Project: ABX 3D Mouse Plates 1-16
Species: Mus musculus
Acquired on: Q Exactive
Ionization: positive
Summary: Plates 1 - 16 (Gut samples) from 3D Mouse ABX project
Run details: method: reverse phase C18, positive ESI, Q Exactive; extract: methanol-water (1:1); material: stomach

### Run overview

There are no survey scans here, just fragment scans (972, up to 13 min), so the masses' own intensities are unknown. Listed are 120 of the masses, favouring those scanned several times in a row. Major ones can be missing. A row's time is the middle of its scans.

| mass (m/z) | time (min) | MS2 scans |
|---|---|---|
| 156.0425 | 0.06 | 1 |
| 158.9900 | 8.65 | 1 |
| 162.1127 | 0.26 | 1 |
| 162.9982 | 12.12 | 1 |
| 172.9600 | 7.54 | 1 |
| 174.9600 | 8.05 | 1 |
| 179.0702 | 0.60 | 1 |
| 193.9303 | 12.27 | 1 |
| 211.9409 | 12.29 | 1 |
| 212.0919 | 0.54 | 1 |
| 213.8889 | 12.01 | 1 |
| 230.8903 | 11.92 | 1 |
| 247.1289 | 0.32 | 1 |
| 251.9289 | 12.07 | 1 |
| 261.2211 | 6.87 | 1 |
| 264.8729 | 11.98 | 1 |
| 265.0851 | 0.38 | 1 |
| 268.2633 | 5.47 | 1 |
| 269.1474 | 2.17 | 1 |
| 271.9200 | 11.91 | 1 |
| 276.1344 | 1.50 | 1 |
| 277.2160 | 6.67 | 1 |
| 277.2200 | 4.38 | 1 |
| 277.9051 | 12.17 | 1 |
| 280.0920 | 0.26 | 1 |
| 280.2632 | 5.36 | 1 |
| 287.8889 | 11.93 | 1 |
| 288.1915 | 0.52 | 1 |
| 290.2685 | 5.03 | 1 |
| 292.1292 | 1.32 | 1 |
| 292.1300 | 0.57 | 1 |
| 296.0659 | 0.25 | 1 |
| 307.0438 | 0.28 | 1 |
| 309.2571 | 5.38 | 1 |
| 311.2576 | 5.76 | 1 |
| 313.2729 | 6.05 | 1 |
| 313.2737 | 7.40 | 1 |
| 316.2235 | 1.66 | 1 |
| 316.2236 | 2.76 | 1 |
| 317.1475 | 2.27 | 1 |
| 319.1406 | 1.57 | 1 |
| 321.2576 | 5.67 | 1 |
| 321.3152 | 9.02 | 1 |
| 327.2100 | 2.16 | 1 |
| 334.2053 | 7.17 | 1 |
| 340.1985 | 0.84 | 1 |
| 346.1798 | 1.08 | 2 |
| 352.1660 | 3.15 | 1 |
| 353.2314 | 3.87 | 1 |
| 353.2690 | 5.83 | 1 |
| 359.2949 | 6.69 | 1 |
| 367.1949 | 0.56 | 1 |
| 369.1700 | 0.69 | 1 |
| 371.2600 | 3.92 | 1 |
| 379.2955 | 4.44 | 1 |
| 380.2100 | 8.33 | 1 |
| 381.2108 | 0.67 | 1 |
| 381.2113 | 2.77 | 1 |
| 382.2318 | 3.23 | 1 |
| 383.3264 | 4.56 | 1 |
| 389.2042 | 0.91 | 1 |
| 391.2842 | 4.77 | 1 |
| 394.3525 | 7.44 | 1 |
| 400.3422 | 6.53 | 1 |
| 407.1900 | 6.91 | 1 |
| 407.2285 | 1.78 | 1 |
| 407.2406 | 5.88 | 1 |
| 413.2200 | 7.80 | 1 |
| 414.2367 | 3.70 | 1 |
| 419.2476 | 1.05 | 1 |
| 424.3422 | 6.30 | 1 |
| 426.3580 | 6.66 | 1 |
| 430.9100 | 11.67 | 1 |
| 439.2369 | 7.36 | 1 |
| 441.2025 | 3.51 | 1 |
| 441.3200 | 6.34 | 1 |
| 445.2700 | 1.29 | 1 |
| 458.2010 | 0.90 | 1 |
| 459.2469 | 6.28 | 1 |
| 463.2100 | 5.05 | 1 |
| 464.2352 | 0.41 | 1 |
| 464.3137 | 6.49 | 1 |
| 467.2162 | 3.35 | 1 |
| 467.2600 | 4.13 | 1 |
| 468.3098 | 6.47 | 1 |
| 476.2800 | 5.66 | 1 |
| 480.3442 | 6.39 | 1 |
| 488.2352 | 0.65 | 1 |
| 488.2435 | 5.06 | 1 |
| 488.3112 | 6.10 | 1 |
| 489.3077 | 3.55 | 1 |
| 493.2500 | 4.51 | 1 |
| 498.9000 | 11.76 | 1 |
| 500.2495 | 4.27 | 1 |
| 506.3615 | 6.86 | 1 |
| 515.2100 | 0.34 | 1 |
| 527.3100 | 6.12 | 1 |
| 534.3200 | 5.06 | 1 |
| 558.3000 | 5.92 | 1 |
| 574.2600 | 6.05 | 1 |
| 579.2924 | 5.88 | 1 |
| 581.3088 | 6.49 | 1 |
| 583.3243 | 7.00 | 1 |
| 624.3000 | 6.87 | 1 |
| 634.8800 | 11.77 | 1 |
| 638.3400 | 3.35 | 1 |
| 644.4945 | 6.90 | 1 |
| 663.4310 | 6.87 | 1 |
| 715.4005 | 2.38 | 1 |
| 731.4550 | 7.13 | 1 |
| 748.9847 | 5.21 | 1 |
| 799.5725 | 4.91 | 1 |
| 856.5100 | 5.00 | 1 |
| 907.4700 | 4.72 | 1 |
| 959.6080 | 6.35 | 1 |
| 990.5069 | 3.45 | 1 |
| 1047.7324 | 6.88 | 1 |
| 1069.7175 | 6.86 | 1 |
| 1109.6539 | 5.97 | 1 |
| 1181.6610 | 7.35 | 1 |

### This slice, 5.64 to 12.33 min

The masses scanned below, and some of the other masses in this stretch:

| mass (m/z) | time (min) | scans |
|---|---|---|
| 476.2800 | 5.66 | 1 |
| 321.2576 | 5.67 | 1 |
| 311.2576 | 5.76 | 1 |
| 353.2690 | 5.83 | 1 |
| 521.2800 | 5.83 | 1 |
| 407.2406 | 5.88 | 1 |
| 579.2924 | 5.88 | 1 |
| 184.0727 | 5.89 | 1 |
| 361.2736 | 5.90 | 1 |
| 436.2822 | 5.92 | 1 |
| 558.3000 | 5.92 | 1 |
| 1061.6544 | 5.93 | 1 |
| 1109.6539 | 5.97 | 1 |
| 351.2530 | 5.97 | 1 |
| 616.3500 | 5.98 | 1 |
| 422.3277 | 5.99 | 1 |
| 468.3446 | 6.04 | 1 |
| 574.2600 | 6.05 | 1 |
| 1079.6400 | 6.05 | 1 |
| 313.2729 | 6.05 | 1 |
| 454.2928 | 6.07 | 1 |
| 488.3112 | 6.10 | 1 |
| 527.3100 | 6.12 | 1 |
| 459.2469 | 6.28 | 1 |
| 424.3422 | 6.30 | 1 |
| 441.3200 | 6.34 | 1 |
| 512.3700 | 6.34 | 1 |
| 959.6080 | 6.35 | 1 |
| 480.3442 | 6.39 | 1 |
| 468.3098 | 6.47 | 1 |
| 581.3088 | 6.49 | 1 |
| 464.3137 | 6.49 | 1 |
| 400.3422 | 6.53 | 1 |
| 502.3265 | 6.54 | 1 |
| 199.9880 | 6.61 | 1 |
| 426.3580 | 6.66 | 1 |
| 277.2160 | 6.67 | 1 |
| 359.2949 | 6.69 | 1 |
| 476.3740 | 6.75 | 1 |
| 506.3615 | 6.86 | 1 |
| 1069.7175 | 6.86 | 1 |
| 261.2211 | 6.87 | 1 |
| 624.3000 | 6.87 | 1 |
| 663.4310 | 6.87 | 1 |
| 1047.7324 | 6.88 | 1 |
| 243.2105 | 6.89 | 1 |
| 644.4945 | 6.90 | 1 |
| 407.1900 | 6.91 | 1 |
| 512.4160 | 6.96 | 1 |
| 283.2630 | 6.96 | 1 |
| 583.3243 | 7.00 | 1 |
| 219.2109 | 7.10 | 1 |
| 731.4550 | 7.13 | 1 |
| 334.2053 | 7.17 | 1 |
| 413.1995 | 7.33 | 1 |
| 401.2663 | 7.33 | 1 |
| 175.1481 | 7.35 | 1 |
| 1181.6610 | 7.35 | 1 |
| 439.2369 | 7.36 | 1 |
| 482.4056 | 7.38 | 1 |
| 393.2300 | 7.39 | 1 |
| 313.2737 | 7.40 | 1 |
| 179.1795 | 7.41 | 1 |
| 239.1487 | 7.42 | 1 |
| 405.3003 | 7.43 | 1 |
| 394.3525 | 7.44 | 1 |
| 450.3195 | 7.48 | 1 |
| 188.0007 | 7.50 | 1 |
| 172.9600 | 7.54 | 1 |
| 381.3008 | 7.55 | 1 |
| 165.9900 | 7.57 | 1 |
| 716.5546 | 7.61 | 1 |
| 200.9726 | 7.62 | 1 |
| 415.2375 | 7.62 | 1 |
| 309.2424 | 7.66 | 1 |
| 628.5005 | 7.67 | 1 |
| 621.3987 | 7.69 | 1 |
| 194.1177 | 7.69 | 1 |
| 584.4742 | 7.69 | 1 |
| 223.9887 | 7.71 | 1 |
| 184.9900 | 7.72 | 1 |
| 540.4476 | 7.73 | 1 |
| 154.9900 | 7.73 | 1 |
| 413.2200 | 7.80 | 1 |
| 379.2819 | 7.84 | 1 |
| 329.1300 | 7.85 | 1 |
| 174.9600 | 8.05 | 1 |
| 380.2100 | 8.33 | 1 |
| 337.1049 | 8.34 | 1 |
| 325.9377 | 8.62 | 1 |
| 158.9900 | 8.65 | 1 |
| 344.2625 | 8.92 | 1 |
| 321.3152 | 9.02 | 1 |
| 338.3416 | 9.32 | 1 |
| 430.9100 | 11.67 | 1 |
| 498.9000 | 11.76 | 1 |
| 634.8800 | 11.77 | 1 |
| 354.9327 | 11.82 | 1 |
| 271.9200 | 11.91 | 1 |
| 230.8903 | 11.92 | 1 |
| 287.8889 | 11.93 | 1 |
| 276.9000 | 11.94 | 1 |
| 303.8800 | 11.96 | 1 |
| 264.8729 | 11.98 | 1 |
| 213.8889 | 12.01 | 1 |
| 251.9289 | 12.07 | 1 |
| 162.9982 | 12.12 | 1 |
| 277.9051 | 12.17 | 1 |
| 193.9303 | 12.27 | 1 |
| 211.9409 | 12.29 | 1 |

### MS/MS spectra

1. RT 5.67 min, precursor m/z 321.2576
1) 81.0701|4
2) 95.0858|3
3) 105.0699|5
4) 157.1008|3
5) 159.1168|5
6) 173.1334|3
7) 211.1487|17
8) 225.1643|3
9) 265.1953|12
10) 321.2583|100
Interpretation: Best ion formula, uncertain: C24H33+. Estimated probability 0.87.
Fragment ions: 81.0701 C6H9+ | 95.0858 C7H11+ | 105.0699 C8H9+ | 157.1008 C12H13+ (C12H20 lost) | 159.1168 C12H15+ (C12H18 lost) | 173.1334 C13H17+ (C11H16 lost) | 211.1487 C16H19+ (C8H14 lost) | 225.1643 C17H21+ (C7H12 lost) | 265.1953 C20H25+ (C4H8 lost) | 321.2583 C24H33+ (precursor)

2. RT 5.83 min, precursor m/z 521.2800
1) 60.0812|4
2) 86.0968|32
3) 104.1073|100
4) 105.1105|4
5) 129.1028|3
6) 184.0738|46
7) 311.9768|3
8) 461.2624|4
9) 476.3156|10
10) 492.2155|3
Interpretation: Small ions: 104.1073 C5H14NO+, 86.0968 C5H12N+. No formula scored well. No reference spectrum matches.

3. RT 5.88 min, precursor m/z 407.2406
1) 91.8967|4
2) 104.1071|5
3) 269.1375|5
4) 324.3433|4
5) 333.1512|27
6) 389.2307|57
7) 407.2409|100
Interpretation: C21H36NaO6+; most likely C21H36O6 as [M+Na]+. No structure assigned. Estimated probability 0.95.
Fragment ions: 269.1375 C12H22NaO5+ (C9H14O lost) | 389.2307 C21H34NaO5+ (H2O lost) | 407.2409 C21H36NaO6+ (precursor)

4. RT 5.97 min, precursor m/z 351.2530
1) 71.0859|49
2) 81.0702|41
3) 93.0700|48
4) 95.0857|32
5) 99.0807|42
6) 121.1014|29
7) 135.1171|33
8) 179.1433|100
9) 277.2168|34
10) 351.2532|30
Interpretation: The ion is C21H35O4+. Estimated probability 1.00.
Fragment ions: 71.0859 C5H11+ | 81.0702 C6H9+ | 93.0700 C7H9+ | 95.0857 C7H11+ | 99.0807 C6H11O+ | 121.1014 C9H13+ | 135.1171 C10H15+ | 179.1433 C12H19O+ (C9H16O3 lost) | 277.2168 C18H29O2+ (C3H6O2 lost) | 351.2532 C21H35O4+ (precursor)

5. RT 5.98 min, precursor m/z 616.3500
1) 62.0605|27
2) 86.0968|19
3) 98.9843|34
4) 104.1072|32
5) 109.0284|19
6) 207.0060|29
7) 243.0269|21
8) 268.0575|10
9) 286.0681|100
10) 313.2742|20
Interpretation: Small ions: 109.0284 C6H5O2+, 104.1072 C5H14NO+, 86.0968 C5H12N+, 62.0605 C2H8NO+. No formula scored well. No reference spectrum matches.

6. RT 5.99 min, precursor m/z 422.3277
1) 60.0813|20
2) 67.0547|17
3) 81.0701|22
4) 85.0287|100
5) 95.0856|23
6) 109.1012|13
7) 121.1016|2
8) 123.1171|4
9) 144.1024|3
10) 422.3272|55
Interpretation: The ion is C25H44NO4+. Estimated probability 1.00. Likely class: Fatty Acyls.
Fragment ions: 60.0813 C3H10N+ | 67.0547 C5H7+ | 81.0701 C6H9+ | 85.0287 C4H5O2+ | 95.0856 C7H11+ | 109.1012 C8H13+ | 422.3272 C25H44NO4+ (precursor)

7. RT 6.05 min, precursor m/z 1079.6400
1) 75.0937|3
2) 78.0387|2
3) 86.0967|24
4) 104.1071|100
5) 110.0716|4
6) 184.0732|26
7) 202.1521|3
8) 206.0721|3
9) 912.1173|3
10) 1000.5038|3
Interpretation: Small ions: 104.1071 C5H14NO+, 86.0967 C5H12N+. No formula scored well. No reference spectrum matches.

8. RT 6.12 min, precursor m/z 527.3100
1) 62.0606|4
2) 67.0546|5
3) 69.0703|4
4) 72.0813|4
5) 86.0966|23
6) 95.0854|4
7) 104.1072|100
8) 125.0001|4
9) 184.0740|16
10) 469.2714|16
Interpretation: Small ions: 104.1072 C5H14NO+, 86.0966 C5H12N+. Formula candidates: C28H44N2NaO6+, score 0.10. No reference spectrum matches.

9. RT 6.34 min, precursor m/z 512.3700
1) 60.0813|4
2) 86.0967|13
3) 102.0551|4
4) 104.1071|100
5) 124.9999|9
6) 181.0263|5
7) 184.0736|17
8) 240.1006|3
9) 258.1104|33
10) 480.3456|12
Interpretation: C25H55NO7P+; most likely C25H54NO7P as [M+H]+. No structure assigned. Estimated probability 0.97. Likely class: Glycerophospholipids.
Fragment ions: 86.0967 C5H12N+ | 102.0551 C4H8NO2+ | 104.1071 C5H14NO+ | 124.9999 C2H6O4P+ | 181.0263 C5H10O5P+ | 184.0736 C5H15NO4P+ | 258.1104 C8H21NO6P+ | 480.3456 C24H51NO6P+ (CH4O lost)
Candidates for C25H54NO7P [M+H]+, with the chance of each: 1-O-(2-methoxyhexadecyl)-glycerol-3-phosphocholine, CCCCCCCCCCCCCCC(COCC(O)COP(=O)([O-])OCC[N+](C)(C)C)OC: 0.23 | CCCCCCCCCCCCCCCC(OC)OCC(O)COP(=O)([O-])OCC[N+](C)(C)C (in silico): 0.13 | other: 0.64

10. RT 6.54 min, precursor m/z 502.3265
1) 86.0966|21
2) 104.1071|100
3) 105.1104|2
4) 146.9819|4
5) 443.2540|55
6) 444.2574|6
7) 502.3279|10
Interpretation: The ion is C24H50NNaO6P+. Estimated probability 1.00. Likely class: Glycerophospholipids.
Fragment ions: 86.0966 C5H12N+ | 104.1071 C5H14NO+ | 443.2540 C21H41NaO6P+ (C3H9N lost) | 502.3279 C24H50NNaO6P+ (precursor)

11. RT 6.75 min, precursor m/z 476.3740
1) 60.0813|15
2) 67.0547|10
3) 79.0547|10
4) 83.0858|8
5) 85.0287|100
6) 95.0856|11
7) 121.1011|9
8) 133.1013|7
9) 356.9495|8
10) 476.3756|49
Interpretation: The ion is C29H50NO4+. Estimated probability 1.00. Likely class: Fatty Acyls.
Fragment ions: 60.0813 C3H10N+ | 67.0547 C5H7+ | 79.0547 C6H7+ | 83.0858 C6H11+ | 85.0287 C4H5O2+ | 95.0856 C7H11+ | 121.1011 C9H13+ | 133.1013 C10H13+ | 476.3756 C29H50NO4+ (precursor)

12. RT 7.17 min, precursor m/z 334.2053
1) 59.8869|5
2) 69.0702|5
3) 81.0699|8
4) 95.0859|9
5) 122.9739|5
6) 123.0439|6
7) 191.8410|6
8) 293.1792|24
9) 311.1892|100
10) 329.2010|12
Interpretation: Small ions: 95.0859 C7H11+, 81.0699 C6H9+, 69.0702 C5H9+. No formula scored well. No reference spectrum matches.

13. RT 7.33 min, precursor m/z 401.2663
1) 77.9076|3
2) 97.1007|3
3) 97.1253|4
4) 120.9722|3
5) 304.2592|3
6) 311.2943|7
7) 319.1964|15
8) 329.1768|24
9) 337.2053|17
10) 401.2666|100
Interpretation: The ion is C23H38NaO4+. Another ion of the same compound would help confirm this.

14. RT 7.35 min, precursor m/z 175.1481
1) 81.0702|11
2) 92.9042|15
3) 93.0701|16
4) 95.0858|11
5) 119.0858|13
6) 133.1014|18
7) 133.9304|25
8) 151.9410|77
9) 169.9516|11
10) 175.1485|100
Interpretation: The ion is C13H19+.

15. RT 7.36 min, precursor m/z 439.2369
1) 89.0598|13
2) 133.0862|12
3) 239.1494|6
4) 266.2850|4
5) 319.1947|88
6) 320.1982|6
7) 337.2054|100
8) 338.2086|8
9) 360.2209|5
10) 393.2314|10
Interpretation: Precursor loses CH2O2 to 393.2314. Small ions: 133.0862 C6H13O3+, 89.0598 C4H9O2+. No formula scored well. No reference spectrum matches.

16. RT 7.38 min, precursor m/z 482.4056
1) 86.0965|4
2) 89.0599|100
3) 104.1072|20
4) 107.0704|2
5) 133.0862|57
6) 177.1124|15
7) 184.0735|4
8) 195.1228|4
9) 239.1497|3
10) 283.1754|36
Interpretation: C25H56NO7+; most likely C25H52O7 as [M+NH4]+. No structure assigned. Estimated probability 0.76.
Fragment ions: 283.1754 C12H27O7+ (C13H29N lost)
Candidates for C25H52O7 [M+NH4]+, with the chance of each: CCCCCCCCCCCCCOCCOCCOCCOCCOCCOCCO: 0.12 | CCCCCCCCCCCC(C)OCCOCCOCCOCCOCCOCCO (in silico): 0.06 | CCCCCCCC(CCCCC)OCCOCCOCCOCCOCCOCCO: 0.04 | other: 0.78

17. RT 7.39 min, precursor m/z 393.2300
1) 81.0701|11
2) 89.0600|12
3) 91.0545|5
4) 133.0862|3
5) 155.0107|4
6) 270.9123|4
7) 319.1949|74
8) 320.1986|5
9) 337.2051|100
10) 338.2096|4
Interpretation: Small ions: 91.0545 C7H7+, 89.0600 C4H9O2+, 81.0701 C6H9+. No formula scored well. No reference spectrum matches.

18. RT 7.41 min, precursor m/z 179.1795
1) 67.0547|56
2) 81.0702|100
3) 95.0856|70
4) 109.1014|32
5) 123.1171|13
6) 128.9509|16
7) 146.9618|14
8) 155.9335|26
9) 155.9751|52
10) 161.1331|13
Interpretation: Best ion formula, uncertain: C13H23+. This spectrum alone may not be enough to confirm it. Estimated probability 0.84.
Fragment ions: 67.0547 C5H7+ (C8H16 lost) | 81.0702 C6H9+ (C7H14 lost) | 95.0856 C7H11+ (C6H12 lost) | 109.1014 C8H13+ (C5H10 lost) | 123.1171 C9H15+ (C4H8 lost)

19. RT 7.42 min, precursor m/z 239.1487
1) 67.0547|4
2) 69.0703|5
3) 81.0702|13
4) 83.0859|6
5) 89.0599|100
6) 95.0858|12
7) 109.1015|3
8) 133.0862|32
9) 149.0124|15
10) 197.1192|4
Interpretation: Likely pentaethylene glycol, OCCOCCOCCOCCOCCO (C10H22O6, [M+H]+). Estimated probability 0.85. Likely class: Organooxygen compounds.
Fragment ions: 67.0547 C5H7+ | 69.0703 C5H9+ | 81.0702 C6H9+ | 83.0859 C6H11+ | 89.0599 C4H9O2+ (*CCOCCO) | 95.0858 C7H11+ | 133.0862 C6H13O3+ (*CCOCCOCCO)
Candidates for C10H22O6 [M+H]+, with the chance of each: pentaethylene glycol, OCCOCCOCCOCCOCCO: 0.85 | other: 0.15

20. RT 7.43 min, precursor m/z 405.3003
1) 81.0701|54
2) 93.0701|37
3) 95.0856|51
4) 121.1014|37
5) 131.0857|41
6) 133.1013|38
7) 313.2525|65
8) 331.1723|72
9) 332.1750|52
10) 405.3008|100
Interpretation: The ion is C25H41O4+. Estimated probability 1.00. Likely class: Glycerolipids.
Fragment ions: 81.0701 C6H9+ | 93.0701 C7H9+ | 95.0856 C7H11+ | 121.1014 C9H13+ | 131.0857 C10H11+ | 133.1013 C10H13+ | 313.2525 C22H33O+ (C3H8O3 lost) | 405.3008 C25H41O4+ (precursor)

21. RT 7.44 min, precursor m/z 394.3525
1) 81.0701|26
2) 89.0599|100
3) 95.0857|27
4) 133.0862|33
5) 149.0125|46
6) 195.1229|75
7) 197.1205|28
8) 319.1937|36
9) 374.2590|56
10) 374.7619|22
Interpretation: The ion is C21H48NO5+. This scan alone may not settle the call.

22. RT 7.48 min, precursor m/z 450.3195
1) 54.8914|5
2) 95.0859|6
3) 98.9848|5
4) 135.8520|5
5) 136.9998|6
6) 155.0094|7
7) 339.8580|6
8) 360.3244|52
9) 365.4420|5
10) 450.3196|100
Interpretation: Best ion formula, uncertain: C24H45NNaO5+. This scan alone may not settle the call. Estimated probability 0.72.
Fragment ions: 95.0859 C7H11+ | 360.3244 C22H43NNaO+ (C2H2O4 lost) | 450.3196 C24H45NNaO5+ (precursor)

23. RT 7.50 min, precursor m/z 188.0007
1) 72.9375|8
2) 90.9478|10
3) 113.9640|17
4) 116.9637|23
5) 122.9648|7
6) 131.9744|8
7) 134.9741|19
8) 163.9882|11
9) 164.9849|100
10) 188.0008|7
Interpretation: Reads as inorganic or metal-containing ion. Estimated probability 0.80.

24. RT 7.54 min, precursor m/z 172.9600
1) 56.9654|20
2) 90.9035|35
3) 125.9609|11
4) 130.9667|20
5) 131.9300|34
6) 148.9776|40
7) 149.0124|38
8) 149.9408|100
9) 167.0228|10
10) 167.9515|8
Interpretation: Reads as inorganic or metal-containing ion. Estimated probability 0.80.

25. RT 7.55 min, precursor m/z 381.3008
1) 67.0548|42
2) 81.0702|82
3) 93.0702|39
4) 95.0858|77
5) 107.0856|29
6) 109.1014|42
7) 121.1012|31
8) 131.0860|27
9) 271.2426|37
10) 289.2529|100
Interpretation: C23H41O4+; most likely C23H40O4 as [M+H]+. No structure assigned. Estimated probability 0.97. Likely class: Glycerolipids.
Fragment ions: 67.0548 C5H7+ | 81.0702 C6H9+ | 93.0702 C7H9+ | 95.0858 C7H11+ | 107.0856 C8H11+ | 109.1014 C8H13+ | 121.1012 C9H13+ | 131.0860 C10H11+ | 271.2426 C20H31+ | 289.2529 C20H33O+ (C3H8O3 lost)

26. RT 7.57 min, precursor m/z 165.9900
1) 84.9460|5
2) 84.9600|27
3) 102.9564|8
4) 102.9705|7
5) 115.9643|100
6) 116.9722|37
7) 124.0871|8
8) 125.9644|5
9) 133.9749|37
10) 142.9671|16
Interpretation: Reads as inorganic or metal-containing ion. Estimated probability 0.80.

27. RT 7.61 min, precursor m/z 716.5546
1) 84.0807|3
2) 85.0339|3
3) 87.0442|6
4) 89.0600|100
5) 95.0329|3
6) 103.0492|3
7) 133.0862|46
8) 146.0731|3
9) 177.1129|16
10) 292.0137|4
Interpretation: C36H78NO12+; most likely C36H74O12 as [M+NH4]+. No structure assigned. Estimated probability 0.75. Likely class: Organooxygen compounds.
Fragment ions: 87.0442 C4H7O2+ | 89.0600 C4H9O2+ | 133.0862 C6H13O3+ | 177.1129 C8H17O4+
Candidates for C36H74O12 [M+NH4]+, with the chance of each: CCCCCCCCCCCCCCOCCOCCOCCOCCOCCOCCOCCOCCOCCOCCOCCO: 0.46 | other: 0.54

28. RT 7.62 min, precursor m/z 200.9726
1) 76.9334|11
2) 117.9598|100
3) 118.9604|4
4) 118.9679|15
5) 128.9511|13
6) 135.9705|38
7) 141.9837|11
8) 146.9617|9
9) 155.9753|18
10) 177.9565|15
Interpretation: Reads as inorganic or metal-containing ion. Estimated probability 0.80.

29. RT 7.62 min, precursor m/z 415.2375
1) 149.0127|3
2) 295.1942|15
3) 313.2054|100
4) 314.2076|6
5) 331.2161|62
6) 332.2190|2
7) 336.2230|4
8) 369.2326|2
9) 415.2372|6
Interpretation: Formula candidates: C19H35N4O4S+, score 0.51. The first would be C19H34N4O4S as [M+H]+. Under C19H35N4O4S+: assigned product ions: 331.2161 C15H31N4O2S+, 313.2054 C15H29N4OS+, 295.1942 C14H31O4S+. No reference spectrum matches.

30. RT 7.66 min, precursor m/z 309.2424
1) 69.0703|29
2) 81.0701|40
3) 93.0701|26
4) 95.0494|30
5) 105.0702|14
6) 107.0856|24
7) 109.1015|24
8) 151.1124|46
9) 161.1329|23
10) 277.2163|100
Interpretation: Tentatively the lipid FA 18:3;O methyl ester (C19H32O3, [M+H]+). Estimated probability 0.62.
Fragment ions: 69.0703 C5H9+ | 81.0701 C6H9+ | 93.0701 C7H9+ | 95.0494 C6H7O+ | 105.0702 C8H9+ | 107.0856 C8H11+ | 109.1015 C8H13+ | 151.1124 C10H15O+ (C9H18O2 lost) | 161.1329 C12H17+ (C7H16O3 lost) | 277.2163 C18H29O2+ (CH4O lost)

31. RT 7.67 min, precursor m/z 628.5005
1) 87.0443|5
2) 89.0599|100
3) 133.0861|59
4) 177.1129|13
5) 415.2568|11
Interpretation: Tentatively CCCCCCCCCCCCCCOCCOCCOCCOCCOCCOCCOCCOCCOCCO or a related isomer (C32H66O10, [M+NH4]+). Estimated probability 0.66. Likely class: Organooxygen compounds.
Fragment ions: 87.0443 C4H7O2+ | 89.0599 C4H9O2+ | 133.0861 C6H13O3+ | 177.1129 C8H17O4+

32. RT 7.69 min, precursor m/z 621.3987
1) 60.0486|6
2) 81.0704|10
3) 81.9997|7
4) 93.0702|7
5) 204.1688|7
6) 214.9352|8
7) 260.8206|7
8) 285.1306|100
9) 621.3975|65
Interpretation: Best ion formula, uncertain: C30H62KO10+. Another ion of the same compound would help confirm this.

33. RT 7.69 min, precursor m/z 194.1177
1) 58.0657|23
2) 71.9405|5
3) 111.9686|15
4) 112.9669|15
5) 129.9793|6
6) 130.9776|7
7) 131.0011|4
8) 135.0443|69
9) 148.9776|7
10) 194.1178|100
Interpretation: C11H16NO2+; most likely C11H16NO2 as [M]+. No structure assigned. Estimated probability 0.73.
Fragment ions: 58.0657 C3H8N+ (C8H8O2 lost) | 135.0443 C8H7O2+ (C3H9N lost) | 194.1178 C11H16NO2+ (precursor)
Candidates for C11H16NO2 [M]+, with the chance of each: (4-carboxyphenyl)methyl-trimethylazanium, C[N+](C)(C)Cc1ccc(C(=O)O)cc1: 0.51 | other: 0.49

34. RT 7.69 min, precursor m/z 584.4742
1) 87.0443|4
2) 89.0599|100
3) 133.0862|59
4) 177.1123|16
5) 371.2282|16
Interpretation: Tentatively CCCCCCCCCCCCCCOCCOCCOCCOCCOCCOCCOCCOCCO or a related isomer (C30H62O9, [M+NH4]+). Estimated probability 0.60. Likely class: Organooxygen compounds.
Fragment ions: 89.0599 C4H9O2+ | 133.0862 C6H13O3+ | 177.1123 C8H17O4+ | 371.2282 C16H35O9+

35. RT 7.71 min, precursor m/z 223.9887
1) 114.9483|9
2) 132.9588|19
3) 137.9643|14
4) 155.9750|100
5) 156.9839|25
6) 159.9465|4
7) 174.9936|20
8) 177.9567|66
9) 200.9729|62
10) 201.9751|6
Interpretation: Reads as inorganic or metal-containing ion. Estimated probability 0.80.

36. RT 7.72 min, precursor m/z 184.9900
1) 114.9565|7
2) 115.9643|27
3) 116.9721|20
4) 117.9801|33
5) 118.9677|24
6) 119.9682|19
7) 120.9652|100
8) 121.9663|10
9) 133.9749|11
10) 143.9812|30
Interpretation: Reads as inorganic or metal-containing ion. Estimated probability 0.80.

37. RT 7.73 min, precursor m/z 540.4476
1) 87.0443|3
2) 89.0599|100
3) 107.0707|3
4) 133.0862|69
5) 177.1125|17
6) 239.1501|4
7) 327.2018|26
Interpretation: Tentatively CCCCCCCCCCCCCCOCCOCCOCCOCCOCCOCCOCCO or a related isomer (C28H58O8, [M+NH4]+). Estimated probability 0.61. Likely class: Organooxygen compounds.
Fragment ions: 327.2018 C14H31O8+

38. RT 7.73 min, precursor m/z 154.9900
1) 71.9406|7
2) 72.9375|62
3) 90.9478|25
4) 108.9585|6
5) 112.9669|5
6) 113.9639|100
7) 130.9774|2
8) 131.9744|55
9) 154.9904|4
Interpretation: Reads as inorganic or metal-containing ion. Estimated probability 0.80.

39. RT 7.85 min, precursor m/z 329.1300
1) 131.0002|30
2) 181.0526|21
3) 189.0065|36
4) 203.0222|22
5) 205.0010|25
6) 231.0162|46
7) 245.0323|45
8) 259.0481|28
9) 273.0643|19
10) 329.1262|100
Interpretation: Reads as metal adduct ion. Estimated probability 0.52.

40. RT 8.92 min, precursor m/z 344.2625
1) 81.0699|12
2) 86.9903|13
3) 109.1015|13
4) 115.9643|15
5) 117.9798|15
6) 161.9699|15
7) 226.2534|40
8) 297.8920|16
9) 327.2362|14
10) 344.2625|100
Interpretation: Precursor loses NH3 to 327.2362. Small ions: 109.1015 C8H13+, 81.0699 C6H9+. No formula scored well. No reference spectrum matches.

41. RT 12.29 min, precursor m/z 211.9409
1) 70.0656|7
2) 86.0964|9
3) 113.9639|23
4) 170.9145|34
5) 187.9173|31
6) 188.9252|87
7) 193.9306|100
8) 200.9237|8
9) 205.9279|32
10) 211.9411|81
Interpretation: Reads as inorganic or metal-containing ion. Estimated probability 0.80.

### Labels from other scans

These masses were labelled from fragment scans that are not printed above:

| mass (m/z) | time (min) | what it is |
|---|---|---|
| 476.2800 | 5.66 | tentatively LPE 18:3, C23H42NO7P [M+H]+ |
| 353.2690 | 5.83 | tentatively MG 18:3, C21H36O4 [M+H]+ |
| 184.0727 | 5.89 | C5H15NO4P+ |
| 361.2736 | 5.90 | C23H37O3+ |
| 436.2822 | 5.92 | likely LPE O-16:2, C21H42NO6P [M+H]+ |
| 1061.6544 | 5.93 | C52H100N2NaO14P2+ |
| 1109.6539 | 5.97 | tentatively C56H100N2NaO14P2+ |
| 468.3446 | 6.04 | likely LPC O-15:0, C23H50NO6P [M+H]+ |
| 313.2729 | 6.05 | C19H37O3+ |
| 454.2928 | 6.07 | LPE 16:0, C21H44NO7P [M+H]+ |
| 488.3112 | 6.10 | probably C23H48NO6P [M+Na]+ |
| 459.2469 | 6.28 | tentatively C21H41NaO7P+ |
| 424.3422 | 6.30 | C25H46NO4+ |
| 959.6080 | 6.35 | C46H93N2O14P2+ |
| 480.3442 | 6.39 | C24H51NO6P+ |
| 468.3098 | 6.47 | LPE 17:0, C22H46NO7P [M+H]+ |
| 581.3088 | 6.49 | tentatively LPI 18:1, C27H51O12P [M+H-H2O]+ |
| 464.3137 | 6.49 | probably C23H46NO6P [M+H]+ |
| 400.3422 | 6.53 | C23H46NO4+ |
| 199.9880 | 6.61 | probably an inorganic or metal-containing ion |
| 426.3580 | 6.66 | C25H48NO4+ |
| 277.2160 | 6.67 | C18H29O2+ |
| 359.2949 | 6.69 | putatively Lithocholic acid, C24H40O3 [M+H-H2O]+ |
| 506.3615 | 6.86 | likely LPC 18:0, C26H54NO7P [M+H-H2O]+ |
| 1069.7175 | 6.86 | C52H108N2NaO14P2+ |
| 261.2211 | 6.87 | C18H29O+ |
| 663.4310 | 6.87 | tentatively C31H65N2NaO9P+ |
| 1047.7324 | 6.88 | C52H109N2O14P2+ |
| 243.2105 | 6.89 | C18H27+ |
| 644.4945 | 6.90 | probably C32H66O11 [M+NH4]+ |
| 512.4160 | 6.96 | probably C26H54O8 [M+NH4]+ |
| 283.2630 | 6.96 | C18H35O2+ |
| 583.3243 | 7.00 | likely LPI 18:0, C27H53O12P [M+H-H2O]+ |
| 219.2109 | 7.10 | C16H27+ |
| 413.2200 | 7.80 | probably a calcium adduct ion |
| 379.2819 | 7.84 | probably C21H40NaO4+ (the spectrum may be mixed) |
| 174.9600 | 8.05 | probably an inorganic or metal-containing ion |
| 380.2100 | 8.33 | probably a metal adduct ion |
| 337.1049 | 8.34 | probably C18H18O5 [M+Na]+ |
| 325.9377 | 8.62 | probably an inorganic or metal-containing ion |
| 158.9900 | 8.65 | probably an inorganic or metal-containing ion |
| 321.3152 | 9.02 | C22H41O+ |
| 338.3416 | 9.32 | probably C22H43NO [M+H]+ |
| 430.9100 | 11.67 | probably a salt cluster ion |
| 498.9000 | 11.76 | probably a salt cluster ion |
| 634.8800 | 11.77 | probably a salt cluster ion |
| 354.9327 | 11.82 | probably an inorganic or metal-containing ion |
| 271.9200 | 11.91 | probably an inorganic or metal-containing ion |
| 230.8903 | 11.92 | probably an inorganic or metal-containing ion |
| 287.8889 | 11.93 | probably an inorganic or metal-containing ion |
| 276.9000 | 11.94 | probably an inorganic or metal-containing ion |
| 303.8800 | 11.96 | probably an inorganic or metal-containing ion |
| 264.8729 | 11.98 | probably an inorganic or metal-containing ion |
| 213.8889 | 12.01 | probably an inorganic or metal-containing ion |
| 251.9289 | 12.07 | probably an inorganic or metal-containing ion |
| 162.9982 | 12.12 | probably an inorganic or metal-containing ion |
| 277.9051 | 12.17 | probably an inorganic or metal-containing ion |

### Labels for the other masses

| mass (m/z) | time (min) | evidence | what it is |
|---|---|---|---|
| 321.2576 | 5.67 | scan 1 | tentatively C24H33+ |
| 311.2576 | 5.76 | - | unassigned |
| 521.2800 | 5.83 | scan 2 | unassigned |
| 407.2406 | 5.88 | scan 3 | probably C21H36O6 [M+Na]+ |
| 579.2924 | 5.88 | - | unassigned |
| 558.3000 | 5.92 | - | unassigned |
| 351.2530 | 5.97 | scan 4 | C21H35O4+ |
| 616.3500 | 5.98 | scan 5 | unassigned |
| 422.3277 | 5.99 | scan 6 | C25H44NO4+ |
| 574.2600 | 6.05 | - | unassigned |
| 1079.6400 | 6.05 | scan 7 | unassigned |
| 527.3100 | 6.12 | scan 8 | unassigned |
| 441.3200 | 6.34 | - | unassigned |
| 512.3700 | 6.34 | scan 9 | probably C25H54NO7P [M+H]+ |
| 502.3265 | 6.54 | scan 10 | C24H50NNaO6P+ |
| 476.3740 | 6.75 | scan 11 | C29H50NO4+ |
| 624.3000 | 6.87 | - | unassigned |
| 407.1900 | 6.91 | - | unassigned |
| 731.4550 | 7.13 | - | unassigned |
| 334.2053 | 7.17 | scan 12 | unassigned |
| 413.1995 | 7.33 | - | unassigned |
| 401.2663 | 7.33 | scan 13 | probably C23H38NaO4+ |
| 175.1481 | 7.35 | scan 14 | probably C13H19+ |
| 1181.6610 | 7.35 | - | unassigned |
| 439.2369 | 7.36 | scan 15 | unassigned |
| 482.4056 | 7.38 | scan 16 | probably C25H52O7 [M+NH4]+ |
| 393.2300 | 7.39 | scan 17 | unassigned |
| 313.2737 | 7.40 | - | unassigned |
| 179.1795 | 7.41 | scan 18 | tentatively C13H23+ |
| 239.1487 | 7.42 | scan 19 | likely pentaethylene glycol, C10H22O6 [M+H]+, usually a lab contaminant |
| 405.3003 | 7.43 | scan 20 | C25H41O4+ |
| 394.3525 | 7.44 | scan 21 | probably C21H48NO5+ |
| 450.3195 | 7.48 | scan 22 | tentatively C24H45NNaO5+ |
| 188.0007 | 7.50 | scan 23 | probably an inorganic or metal-containing ion |
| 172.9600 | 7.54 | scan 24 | probably an inorganic or metal-containing ion |
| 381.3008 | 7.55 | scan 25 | probably C23H40O4 [M+H]+ |
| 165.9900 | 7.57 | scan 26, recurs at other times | probably an inorganic or metal-containing ion (perhaps background, or a peak's tail) |
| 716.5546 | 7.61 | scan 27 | probably C36H74O12 [M+NH4]+, in a PEG-type series, so probably a contaminant |
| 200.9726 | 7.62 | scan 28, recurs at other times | probably an inorganic or metal-containing ion (perhaps background, or a peak's tail) |
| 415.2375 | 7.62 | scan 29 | unassigned |
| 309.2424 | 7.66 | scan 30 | tentatively FA 18:3;O methyl ester, C19H32O3 [M+H]+ |
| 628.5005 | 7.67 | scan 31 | tentatively CCCCCCCCCCCCCCOCCOCCOCCOCCOCCOCCOCCOCCOCCO or an isomer, C32H66O10 [M+NH4]+, usually a lab contaminant |
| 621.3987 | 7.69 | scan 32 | tentatively C30H62KO10+ |
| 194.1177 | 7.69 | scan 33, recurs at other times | probably C11H16NO2 [M]+ (perhaps background, or a peak's tail) |
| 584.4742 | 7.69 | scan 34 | tentatively CCCCCCCCCCCCCCOCCOCCOCCOCCOCCOCCOCCOCCO or an isomer, C30H62O9 [M+NH4]+, usually a lab contaminant |
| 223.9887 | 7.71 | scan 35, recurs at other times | probably an inorganic or metal-containing ion (perhaps background, or a peak's tail) |
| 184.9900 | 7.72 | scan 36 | probably an inorganic or metal-containing ion |
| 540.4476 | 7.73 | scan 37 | tentatively CCCCCCCCCCCCCCOCCOCCOCCOCCOCCOCCOCCO or an isomer, C28H58O8 [M+NH4]+, usually a lab contaminant |
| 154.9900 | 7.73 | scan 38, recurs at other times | probably an inorganic or metal-containing ion (perhaps background, or a peak's tail) |
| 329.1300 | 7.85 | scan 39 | probably a metal adduct ion |
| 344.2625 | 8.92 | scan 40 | unassigned |
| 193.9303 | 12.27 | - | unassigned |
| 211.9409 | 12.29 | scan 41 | probably an inorganic or metal-containing ion |